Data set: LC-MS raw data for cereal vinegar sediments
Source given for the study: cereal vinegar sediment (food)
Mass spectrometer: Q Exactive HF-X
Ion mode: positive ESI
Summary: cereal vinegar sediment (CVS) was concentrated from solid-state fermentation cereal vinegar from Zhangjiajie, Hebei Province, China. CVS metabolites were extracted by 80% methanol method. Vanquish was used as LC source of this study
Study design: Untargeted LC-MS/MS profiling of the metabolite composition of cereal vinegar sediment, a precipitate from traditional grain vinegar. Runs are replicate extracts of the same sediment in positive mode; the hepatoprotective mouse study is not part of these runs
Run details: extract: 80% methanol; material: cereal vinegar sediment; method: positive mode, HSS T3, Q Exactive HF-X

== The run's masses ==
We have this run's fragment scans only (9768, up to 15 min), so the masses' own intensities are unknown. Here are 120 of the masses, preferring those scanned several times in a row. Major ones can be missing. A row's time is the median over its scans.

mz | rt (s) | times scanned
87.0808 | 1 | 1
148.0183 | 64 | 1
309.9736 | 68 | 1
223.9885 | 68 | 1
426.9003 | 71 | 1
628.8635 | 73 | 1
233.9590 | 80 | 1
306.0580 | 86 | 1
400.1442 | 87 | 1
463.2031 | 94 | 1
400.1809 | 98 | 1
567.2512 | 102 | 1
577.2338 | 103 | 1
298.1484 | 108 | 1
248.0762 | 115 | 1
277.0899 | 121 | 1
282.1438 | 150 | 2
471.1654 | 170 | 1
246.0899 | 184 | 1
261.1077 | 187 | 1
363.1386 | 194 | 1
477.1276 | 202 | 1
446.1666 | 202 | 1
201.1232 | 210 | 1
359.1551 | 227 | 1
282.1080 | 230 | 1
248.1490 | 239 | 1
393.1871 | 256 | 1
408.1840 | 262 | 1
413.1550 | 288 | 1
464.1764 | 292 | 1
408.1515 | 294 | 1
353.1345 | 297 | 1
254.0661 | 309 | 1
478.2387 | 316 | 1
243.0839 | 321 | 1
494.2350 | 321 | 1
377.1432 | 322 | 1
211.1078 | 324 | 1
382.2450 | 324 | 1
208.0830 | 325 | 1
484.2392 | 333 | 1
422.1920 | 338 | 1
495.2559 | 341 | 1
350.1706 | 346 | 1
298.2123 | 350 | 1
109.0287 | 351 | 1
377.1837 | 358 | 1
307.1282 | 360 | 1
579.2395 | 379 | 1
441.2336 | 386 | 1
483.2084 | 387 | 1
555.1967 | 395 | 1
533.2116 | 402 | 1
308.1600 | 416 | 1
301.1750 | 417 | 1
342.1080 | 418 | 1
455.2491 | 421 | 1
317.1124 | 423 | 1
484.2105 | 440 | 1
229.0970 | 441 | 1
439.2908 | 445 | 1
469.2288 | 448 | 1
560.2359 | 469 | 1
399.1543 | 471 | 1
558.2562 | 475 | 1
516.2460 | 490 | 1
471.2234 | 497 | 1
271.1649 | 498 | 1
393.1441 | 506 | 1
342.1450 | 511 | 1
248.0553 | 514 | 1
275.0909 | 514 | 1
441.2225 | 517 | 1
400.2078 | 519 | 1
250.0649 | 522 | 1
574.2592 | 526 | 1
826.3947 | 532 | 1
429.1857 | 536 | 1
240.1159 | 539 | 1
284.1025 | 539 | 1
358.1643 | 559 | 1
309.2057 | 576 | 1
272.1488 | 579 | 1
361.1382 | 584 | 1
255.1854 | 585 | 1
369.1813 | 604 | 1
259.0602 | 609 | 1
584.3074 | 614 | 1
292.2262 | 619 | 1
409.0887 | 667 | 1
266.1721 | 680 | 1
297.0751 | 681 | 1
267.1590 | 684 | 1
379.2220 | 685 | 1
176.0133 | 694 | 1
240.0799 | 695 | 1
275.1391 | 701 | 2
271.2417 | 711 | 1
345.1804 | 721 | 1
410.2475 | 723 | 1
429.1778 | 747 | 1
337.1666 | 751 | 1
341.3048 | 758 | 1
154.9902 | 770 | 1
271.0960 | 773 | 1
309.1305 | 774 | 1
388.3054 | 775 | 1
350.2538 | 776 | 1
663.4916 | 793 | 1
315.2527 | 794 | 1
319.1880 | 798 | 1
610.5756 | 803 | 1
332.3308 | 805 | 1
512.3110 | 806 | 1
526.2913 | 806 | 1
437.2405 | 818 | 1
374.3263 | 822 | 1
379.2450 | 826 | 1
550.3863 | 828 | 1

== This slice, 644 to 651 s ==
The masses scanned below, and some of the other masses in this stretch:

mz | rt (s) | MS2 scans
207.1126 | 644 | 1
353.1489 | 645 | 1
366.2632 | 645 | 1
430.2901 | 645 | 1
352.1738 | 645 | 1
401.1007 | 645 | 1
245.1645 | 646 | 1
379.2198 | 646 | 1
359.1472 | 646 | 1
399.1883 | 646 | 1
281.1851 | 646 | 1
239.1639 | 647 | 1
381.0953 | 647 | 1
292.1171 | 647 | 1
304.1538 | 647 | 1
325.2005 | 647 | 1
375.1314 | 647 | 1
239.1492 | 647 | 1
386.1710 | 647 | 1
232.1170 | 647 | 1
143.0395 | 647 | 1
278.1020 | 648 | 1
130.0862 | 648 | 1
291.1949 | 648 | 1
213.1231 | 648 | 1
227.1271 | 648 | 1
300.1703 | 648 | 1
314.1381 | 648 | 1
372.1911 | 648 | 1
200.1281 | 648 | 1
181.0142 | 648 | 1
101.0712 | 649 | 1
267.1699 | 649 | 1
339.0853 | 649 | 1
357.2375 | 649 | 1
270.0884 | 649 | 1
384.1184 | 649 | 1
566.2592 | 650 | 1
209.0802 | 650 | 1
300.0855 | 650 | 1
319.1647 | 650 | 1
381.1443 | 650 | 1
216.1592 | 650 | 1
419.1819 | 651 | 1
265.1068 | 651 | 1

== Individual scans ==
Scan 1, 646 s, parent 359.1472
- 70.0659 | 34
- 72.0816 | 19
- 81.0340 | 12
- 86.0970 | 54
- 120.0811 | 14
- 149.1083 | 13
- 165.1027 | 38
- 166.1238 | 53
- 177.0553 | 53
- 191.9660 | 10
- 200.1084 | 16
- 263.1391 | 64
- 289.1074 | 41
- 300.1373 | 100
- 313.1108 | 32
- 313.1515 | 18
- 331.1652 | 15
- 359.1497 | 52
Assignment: Fragments with one fitting formula: 166.1238 C10H16NO+, 165.1027 C9H13N2O+, 149.1083 C9H13N2+, 120.0811 C8H10N+, 86.0970 C5H12N+, 81.0340 C5H5O+, 72.0816 C4H10N+, 70.0659 C4H8N+. Possible markers: 86.0970 (leucine or isoleucine immonium), 70.0659 (proline immonium). No confident formula. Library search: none.

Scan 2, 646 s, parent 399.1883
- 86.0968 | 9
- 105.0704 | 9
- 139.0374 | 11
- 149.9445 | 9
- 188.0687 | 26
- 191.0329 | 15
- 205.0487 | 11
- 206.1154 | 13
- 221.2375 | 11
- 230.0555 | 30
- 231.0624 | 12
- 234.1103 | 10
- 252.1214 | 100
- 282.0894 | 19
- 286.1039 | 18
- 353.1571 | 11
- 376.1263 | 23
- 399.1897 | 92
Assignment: Fragments with one fitting formula: 105.0704 C8H9+, 86.0968 C5H12N+. No confident formula. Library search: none.

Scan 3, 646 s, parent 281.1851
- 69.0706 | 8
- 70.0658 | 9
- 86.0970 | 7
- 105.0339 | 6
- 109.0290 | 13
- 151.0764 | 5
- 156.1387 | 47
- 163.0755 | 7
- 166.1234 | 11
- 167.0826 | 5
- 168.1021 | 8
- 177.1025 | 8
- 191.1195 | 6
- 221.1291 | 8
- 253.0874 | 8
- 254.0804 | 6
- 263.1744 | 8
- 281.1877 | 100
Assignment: Ion formula probably C15H25N2O3+. This scan alone may not settle the call. (p = 0.70).
Peak assignments:
  m/z 69.0706 C5H9+
  m/z 70.0658 C4H8N+
  m/z 86.0970 C5H12N+
  m/z 105.0339 C7H5O+
  m/z 109.0290 C6H5O2+
  m/z 151.0764 C9H11O2+
  m/z 156.1387 C9H18NO+
  m/z 163.0755 C10H11O2+
  m/z 166.1234 C10H16NO+
  m/z 167.0826 C8H11N2O2+
  m/z 168.1021 C9H14NO2+
  m/z 177.1025 C10H13N2O+
  m/z 191.1195 C11H15N2O+ (loss of C4H10O2)
  m/z 221.1291 C12H17N2O2+ (loss of C3H8O)
  m/z 281.1877 C15H25N2O3+ precursor

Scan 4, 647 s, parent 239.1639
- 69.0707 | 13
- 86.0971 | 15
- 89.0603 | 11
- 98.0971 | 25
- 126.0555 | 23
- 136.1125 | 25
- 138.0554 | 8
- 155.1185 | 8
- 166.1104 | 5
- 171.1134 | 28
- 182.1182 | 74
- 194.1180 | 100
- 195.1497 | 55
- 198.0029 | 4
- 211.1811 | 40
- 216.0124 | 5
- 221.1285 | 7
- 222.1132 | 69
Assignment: Fragments with one fitting formula: 171.1134 C8H15N2O2+, 89.0603 C4H9O2+, 86.0971 C5H12N+, 69.0707 C5H9+. Possible markers: 86.0971 (leucine or isoleucine immonium). No confident formula. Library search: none.

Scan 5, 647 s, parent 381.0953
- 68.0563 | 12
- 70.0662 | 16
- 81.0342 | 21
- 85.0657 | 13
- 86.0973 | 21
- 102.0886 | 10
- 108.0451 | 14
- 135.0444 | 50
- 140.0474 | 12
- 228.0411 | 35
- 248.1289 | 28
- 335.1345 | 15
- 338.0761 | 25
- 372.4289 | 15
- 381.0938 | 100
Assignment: Fragments with one fitting formula: 108.0451 C6H6NO+, 81.0342 C5H5O+. No confident formula. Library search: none.

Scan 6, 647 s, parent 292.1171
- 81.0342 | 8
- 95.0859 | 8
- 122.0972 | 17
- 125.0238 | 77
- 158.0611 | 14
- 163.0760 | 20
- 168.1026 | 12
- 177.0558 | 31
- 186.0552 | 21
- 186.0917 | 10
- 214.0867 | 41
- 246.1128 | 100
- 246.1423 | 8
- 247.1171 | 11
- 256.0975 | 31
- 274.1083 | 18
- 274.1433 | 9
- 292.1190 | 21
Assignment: Likely formula C15H17NO5 ([M+H]+, ion C15H18NO5+). (p = 0.84).
Peak assignments:
  m/z 81.0342 C5H5O+
  m/z 95.0859 C7H11+
  m/z 122.0972 C8H12N+
  m/z 125.0238 C6H5O3+
  m/z 158.0611 C10H8NO+
  m/z 163.0760 C10H11O2+
  m/z 168.1026 C9H14NO2+
  m/z 177.0558 C10H9O3+
  m/z 186.0552 C11H8NO2+
  m/z 186.0917 C12H12NO+
  m/z 214.0867 C13H12NO2+ (loss of C2H6O3)
  m/z 246.1128 C14H16NO3+ (loss of CH2O2)
  m/z 256.0975 C15H14NO3+ (loss of 2 H2O)
  m/z 274.1083 C15H16NO4+ (loss of H2O)
  m/z 292.1190 C15H18NO5+ precursor

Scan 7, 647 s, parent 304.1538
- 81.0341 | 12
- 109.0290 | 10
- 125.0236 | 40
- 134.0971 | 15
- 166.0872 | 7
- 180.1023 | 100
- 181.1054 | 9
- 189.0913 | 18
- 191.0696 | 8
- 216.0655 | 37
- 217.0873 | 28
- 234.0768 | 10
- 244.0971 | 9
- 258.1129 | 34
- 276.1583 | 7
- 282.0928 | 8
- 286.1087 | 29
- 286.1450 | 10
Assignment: Losses from the precursor: H2O to 286.1450, C2H6O to 258.1129. Fragments with one fitting formula: 166.0872 C9H12NO2+, 134.0971 C9H12N+, 125.0236 C6H5O3+, 109.0290 C6H5O2+, 81.0341 C5H5O+. No confident formula. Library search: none.

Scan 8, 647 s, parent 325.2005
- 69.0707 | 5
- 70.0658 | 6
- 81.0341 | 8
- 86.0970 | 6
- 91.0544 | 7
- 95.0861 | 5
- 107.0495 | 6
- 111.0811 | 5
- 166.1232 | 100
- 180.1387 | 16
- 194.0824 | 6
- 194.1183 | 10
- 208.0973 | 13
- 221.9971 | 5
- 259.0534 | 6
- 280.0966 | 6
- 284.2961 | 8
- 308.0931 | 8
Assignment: Fragments with one fitting formula: 166.1232 C10H16NO+, 111.0811 C7H11O+, 107.0495 C7H7O+, 95.0861 C7H11+, 91.0544 C7H7+, 86.0970 C5H12N+, 81.0341 C5H5O+, 70.0658 C4H8N+, 69.0707 C5H9+. No confident formula. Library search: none.

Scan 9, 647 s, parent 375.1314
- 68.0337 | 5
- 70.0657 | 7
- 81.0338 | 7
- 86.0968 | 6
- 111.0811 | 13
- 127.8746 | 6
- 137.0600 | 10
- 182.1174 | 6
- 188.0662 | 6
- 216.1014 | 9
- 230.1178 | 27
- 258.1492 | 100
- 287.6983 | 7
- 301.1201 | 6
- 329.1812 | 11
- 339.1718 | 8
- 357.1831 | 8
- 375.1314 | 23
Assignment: Composition C20H20N2NaO4+; not identified further. This ion alone may not settle the call.

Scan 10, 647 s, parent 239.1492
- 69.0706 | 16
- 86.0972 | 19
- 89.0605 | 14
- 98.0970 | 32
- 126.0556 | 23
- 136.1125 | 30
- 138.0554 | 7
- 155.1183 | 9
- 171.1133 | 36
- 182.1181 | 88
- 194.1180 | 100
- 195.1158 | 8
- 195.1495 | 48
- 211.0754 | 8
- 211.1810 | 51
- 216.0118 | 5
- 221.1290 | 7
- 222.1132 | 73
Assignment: Fragments with one fitting formula: 171.1133 C8H15N2O2+, 155.1183 C8H15N2O+, 138.0554 C7H8NO2+, 136.1125 C9H14N+, 126.0556 C6H8NO2+, 98.0970 C6H12N+, 89.0605 C4H9O2+, 86.0972 C5H12N+. Possible markers: 86.0972 (leucine or isoleucine immonium). No confident formula. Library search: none.

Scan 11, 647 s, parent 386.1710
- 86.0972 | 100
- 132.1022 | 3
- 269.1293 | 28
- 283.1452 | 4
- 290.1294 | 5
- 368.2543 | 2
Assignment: Formula candidates: C20H24N3O5+, score 0.89. If right, neutral C20H23N3O5, [M+H]+. If C20H24N3O5+: peaks explained: 290.1294 C18H16N3O+, 269.1293 C16H17N2O2+, 86.0972 C5H12N+. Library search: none.

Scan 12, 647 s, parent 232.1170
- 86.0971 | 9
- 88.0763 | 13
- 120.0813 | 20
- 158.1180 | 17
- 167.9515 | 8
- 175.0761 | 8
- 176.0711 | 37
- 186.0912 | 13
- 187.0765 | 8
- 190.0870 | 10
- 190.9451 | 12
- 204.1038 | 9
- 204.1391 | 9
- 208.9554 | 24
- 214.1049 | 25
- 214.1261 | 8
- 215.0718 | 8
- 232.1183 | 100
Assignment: Ion formula probably C10H18NO5+. This spectrum alone may not be enough to confirm it.

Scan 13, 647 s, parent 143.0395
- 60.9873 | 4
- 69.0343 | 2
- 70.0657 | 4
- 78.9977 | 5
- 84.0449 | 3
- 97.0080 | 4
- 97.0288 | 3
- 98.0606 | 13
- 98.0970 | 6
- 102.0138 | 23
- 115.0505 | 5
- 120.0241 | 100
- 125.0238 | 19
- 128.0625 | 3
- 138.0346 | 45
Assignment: Fragments with one fitting formula: 98.0606 C5H8NO+. No confident formula. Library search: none.

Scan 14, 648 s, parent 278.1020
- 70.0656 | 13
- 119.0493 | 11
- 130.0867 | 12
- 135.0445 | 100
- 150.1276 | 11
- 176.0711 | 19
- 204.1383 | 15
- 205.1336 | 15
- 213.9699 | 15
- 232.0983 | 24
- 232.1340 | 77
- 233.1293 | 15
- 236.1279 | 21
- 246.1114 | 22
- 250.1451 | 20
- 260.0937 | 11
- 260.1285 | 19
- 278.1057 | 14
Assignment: Losses from the precursor: H2O to 260.0937, CH2O2 to 232.0983. Fragments with one fitting formula: 130.0867 C6H12NO2+, 119.0493 C8H7O+, 70.0656 C4H8N+. No confident formula. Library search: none.

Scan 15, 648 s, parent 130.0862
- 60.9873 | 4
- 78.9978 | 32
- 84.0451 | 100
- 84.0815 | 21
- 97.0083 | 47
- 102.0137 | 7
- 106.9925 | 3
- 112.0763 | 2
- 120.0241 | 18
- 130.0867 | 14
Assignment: Composition C6H12NO2+; not identified further. May be an in-source fragment. (p = 0.93).
Peak assignments:
  m/z 84.0451 C4H6NO+ (loss of C2H6O)
  m/z 84.0815 C5H10N+ (loss of CH2O2)
  m/z 130.0867 C6H12NO2+ precursor

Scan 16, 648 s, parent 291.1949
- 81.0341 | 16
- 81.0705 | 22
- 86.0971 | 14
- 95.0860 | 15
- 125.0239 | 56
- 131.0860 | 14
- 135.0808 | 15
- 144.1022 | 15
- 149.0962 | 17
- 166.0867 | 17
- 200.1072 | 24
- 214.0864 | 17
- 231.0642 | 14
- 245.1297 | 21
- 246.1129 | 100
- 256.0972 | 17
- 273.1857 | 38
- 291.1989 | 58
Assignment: Losses from the precursor: H2O to 273.1857. Fragments with one fitting formula: 149.0962 C10H13O+, 135.0808 C9H11O+, 131.0860 C10H11+, 125.0239 C6H5O3+, 95.0860 C7H11+, 86.0971 C5H12N+, 81.0705 C6H9+, 81.0341 C5H5O+. No confident formula. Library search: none.

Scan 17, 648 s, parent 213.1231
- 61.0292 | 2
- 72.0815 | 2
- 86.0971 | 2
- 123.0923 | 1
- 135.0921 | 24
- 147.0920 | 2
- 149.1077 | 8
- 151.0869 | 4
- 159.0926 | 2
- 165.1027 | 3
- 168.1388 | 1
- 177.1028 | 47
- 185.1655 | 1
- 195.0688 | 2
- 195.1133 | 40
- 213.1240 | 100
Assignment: Composition C10H17N2O3+; not identified further. (p = 1.00). Class: Diazines.
Peak assignments:
  m/z 72.0815 C4H10N+
  m/z 135.0921 C8H11N2+ (loss of C2H6O3)
  m/z 147.0920 C9H11N2+
  m/z 149.1077 C9H13N2+ (loss of CH2O2 + H2O)
  m/z 151.0869 C8H11N2O+ (loss of C2H6O2)
  m/z 165.1027 C9H13N2O+ (loss of CH4O2)
  m/z 177.1028 C10H13N2O+ (loss of 2 H2O)
  m/z 195.1133 C10H15N2O2+ (loss of H2O)
  m/z 213.1240 C10H17N2O3+ precursor

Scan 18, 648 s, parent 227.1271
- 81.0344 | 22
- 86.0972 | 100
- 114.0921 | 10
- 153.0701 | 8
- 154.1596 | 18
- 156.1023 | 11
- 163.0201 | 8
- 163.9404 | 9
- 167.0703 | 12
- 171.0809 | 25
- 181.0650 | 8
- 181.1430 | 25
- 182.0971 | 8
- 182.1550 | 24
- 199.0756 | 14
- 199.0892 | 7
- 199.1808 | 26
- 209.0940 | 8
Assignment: Fragments with one fitting formula: 156.1023 C8H14NO2+, 86.0972 C5H12N+, 81.0344 C5H5O+. Possible markers: 86.0972 (leucine or isoleucine immonium). No confident formula. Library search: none.

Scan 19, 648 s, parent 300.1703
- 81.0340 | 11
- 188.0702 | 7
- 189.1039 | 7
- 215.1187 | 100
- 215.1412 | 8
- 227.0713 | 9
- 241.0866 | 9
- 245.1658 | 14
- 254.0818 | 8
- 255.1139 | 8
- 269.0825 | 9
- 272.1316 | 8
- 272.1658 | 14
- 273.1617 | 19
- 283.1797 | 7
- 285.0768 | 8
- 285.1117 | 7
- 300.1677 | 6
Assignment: Losses from the precursor: HCN to 273.1617. Fragments with one fitting formula: 81.0340 C5H5O+. Formula candidates: C17H22N3O2+, score 0.46. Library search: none.

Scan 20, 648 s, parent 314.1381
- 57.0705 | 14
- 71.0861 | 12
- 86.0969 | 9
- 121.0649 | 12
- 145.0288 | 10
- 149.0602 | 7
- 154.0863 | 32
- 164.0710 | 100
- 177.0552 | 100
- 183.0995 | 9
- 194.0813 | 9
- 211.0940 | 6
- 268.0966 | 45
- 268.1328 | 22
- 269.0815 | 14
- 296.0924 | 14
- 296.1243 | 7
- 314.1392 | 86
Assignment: Likely formula C18H19NO4 ([M+H]+, ion C18H20NO4+). (p = 0.86).
Peak assignments:
  m/z 57.0705 C4H9+
  m/z 71.0861 C5H11+
  m/z 86.0969 C5H12N+
  m/z 121.0649 C8H9O+
  m/z 145.0288 C9H5O2+
  m/z 149.0602 C9H9O2+
  m/z 154.0863 C8H12NO2+
  m/z 164.0710 C9H10NO2+
  m/z 177.0552 C10H9O3+
  m/z 194.0813 C10H12NO3+
  m/z 269.0815 C16H13O4+ (loss of C2H7N)
  m/z 314.1392 C18H20NO4+ precursor

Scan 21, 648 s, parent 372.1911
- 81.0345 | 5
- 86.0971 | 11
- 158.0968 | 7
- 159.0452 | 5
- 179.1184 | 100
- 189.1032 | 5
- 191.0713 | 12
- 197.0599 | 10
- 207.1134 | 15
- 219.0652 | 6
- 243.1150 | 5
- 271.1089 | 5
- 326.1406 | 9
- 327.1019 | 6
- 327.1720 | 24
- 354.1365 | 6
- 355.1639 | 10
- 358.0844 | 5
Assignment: Formula C20H25N3O4 ([M+H]+), rings plus double bonds: 10. No structure assigned.
Peak assignments:
  m/z 81.0345 C5H5O+
  m/z 86.0971 C5H12N+
  m/z 158.0968 C11H12N+
  m/z 159.0452 C10H7O2+
  m/z 179.1184 C10H15N2O+
  m/z 189.1032 C11H13N2O+
  m/z 191.0713 C11H11O3+
  m/z 197.0599 C13H9O2+
  m/z 207.1134 C11H15N2O2+
  m/z 271.1089 C15H15N2O3+
  m/z 326.1406 C19H20NO4+ (loss of CH6N2)
  m/z 327.1720 C19H23N2O3+ (loss of CH3NO)

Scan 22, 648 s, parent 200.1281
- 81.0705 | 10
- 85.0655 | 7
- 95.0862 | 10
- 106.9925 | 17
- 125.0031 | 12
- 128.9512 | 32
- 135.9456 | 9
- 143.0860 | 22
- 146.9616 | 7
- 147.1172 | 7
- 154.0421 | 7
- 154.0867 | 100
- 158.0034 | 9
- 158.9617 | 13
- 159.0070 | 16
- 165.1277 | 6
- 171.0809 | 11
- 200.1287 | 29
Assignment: Likely formula C10H17NO3 ([M+H]+, ion C10H18NO3+).

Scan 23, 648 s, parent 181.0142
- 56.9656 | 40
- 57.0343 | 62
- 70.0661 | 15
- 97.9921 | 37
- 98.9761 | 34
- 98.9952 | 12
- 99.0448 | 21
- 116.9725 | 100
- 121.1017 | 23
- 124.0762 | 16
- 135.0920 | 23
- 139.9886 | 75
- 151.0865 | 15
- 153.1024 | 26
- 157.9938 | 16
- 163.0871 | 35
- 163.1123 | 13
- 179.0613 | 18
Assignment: No confident formula. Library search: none.

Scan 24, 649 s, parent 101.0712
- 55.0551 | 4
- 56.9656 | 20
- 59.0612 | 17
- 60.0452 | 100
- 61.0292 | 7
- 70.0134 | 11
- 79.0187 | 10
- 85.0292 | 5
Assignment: Ion formula probably C4H9N2O+. (p = 0.88).
Peak assignments:
  m/z 59.0612 C2H7N2+ (loss of C2H2O)
  m/z 60.0452 C2H6NO+ (loss of C2H3N)

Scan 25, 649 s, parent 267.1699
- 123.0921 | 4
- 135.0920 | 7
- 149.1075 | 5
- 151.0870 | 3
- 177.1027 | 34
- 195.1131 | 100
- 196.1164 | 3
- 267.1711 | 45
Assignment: Composition C14H23N2O3+; not identified further. (p = 0.99).
Peak assignments:
  m/z 135.0920 C8H11N2+
  m/z 149.1075 C9H13N2+
  m/z 177.1027 C10H13N2O+ (loss of C4H10O2)
  m/z 195.1131 C10H15N2O2+ (loss of C4H8O)
  m/z 267.1711 C14H23N2O3+ precursor

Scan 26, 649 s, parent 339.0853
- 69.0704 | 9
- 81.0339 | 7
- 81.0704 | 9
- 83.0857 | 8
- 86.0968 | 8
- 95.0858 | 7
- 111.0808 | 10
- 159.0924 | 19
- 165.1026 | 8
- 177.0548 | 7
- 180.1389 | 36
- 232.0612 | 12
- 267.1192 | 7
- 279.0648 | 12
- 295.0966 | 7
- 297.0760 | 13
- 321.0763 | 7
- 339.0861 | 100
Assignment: Losses from the precursor: H2O to 321.0763, C2H2O to 297.0760, CO2 to 295.0966, C2H4O2 to 279.0648. Formula candidates: C11H19N2O8S+, score 0.82. If right, neutral C11H18N2O8S, [M+H]+. If C11H19N2O8S+: assigned product ions: 321.0763 C11H17N2O7S+, 297.0760 C9H17N2O7S+, 295.0966 C10H19N2O6S+, 279.0648 C9H15N2O6S+, 267.1192 C9H19N2O7+, 180.1389 C11H18NO+, 177.0548 C10H9O3+, 165.1026 C9H13N2O+, 159.0924 C10H11N2+, 111.0808 C7H11O+, 95.0858 C7H11+, 86.0968 C5H12N+, 83.0857 C6H11+, 81.0704 C6H9+, 81.0339 C5H5O+, 69.0704 C5H9+. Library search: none.

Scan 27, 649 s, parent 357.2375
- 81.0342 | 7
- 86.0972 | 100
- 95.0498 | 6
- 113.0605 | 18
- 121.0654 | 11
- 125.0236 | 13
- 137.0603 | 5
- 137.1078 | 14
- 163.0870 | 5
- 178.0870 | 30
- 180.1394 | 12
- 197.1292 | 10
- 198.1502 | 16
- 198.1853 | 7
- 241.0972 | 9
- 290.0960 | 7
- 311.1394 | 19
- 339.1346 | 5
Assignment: Fragments with one fitting formula: 137.1078 C8H13N2+, 137.0603 C8H9O2+, 125.0236 C6H5O3+, 121.0654 C8H9O+, 113.0605 C6H9O2+, 95.0498 C6H7O+, 86.0972 C5H12N+, 81.0342 C5H5O+. Possible markers: 86.0972 (leucine or isoleucine immonium). Formula candidates: C18H33N2O5+, score 0.23. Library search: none.

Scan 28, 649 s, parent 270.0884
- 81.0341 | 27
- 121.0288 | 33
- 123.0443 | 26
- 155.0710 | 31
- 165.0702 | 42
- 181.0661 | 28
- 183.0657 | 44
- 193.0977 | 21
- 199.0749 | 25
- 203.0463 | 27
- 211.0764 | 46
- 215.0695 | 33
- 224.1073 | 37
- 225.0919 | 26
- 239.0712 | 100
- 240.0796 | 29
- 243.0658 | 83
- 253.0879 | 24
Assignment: Losses from the precursor: CH2O to 240.0796. Fragments with one fitting formula: 155.0710 C8H11O3+, 123.0443 C7H7O2+, 81.0341 C5H5O+. Formula candidates: C12H17NO4P+, score 0.32. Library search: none.

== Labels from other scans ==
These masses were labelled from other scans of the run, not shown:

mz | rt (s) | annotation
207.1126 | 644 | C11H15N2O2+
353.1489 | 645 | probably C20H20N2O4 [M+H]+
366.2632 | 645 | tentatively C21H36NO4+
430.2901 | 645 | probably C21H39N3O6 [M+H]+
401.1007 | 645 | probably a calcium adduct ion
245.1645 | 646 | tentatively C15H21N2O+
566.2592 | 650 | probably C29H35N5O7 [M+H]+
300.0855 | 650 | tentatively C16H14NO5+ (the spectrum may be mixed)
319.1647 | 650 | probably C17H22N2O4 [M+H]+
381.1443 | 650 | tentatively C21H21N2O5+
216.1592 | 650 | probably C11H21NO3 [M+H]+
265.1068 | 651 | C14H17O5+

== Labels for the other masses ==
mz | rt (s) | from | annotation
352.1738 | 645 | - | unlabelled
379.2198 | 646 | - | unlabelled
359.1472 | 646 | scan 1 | unlabelled
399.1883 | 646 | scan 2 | unlabelled
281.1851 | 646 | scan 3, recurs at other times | tentatively C15H25N2O3+ (perhaps background, or a peak's tail)
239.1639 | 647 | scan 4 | unlabelled
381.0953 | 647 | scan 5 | unlabelled
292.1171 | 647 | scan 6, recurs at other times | probably C15H17NO5 [M+H]+ (perhaps background, or a peak's tail)
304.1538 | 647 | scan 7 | unlabelled
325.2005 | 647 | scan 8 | unlabelled
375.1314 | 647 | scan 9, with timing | probably [M+Na]+ of the molecule that gives 353.1489 (C20H20N2O4)
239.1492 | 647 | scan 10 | unlabelled
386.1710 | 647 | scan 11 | unlabelled
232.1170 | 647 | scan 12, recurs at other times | tentatively C10H18NO5+ (perhaps background, or a peak's tail)
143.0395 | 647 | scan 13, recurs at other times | unlabelled (perhaps background, or a peak's tail)
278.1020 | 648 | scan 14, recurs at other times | unlabelled (perhaps background, or a peak's tail)
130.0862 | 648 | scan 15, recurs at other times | probably C6H12NO2+ (perhaps background, or a peak's tail)
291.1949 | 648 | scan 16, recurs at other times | unlabelled (perhaps background, or a peak's tail)
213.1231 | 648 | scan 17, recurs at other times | C10H17N2O3+ (perhaps background, or a peak's tail)
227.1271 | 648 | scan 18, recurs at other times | unlabelled (perhaps background, or a peak's tail)
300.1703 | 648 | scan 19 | unlabelled
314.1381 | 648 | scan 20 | probably C18H19NO4 [M+H]+
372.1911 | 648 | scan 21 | probably C20H25N3O4 [M+H]+
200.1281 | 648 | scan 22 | probably C10H17NO3 [M+H]+
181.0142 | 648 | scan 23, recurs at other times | unlabelled (perhaps background, or a peak's tail)
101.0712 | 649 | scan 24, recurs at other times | tentatively C4H9N2O+ (perhaps background, or a peak's tail)
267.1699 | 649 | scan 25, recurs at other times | C14H23N2O3+ (perhaps background, or a peak's tail)
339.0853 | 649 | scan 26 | unlabelled
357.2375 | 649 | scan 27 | unlabelled
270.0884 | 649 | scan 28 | unlabelled
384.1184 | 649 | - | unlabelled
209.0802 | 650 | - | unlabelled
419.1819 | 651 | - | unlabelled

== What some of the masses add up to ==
- At 645 s, 2 masses probably come from one molecule, C20H20N2O4: 353.1489 [M+H]+ and 375.1314 [M+Na]+.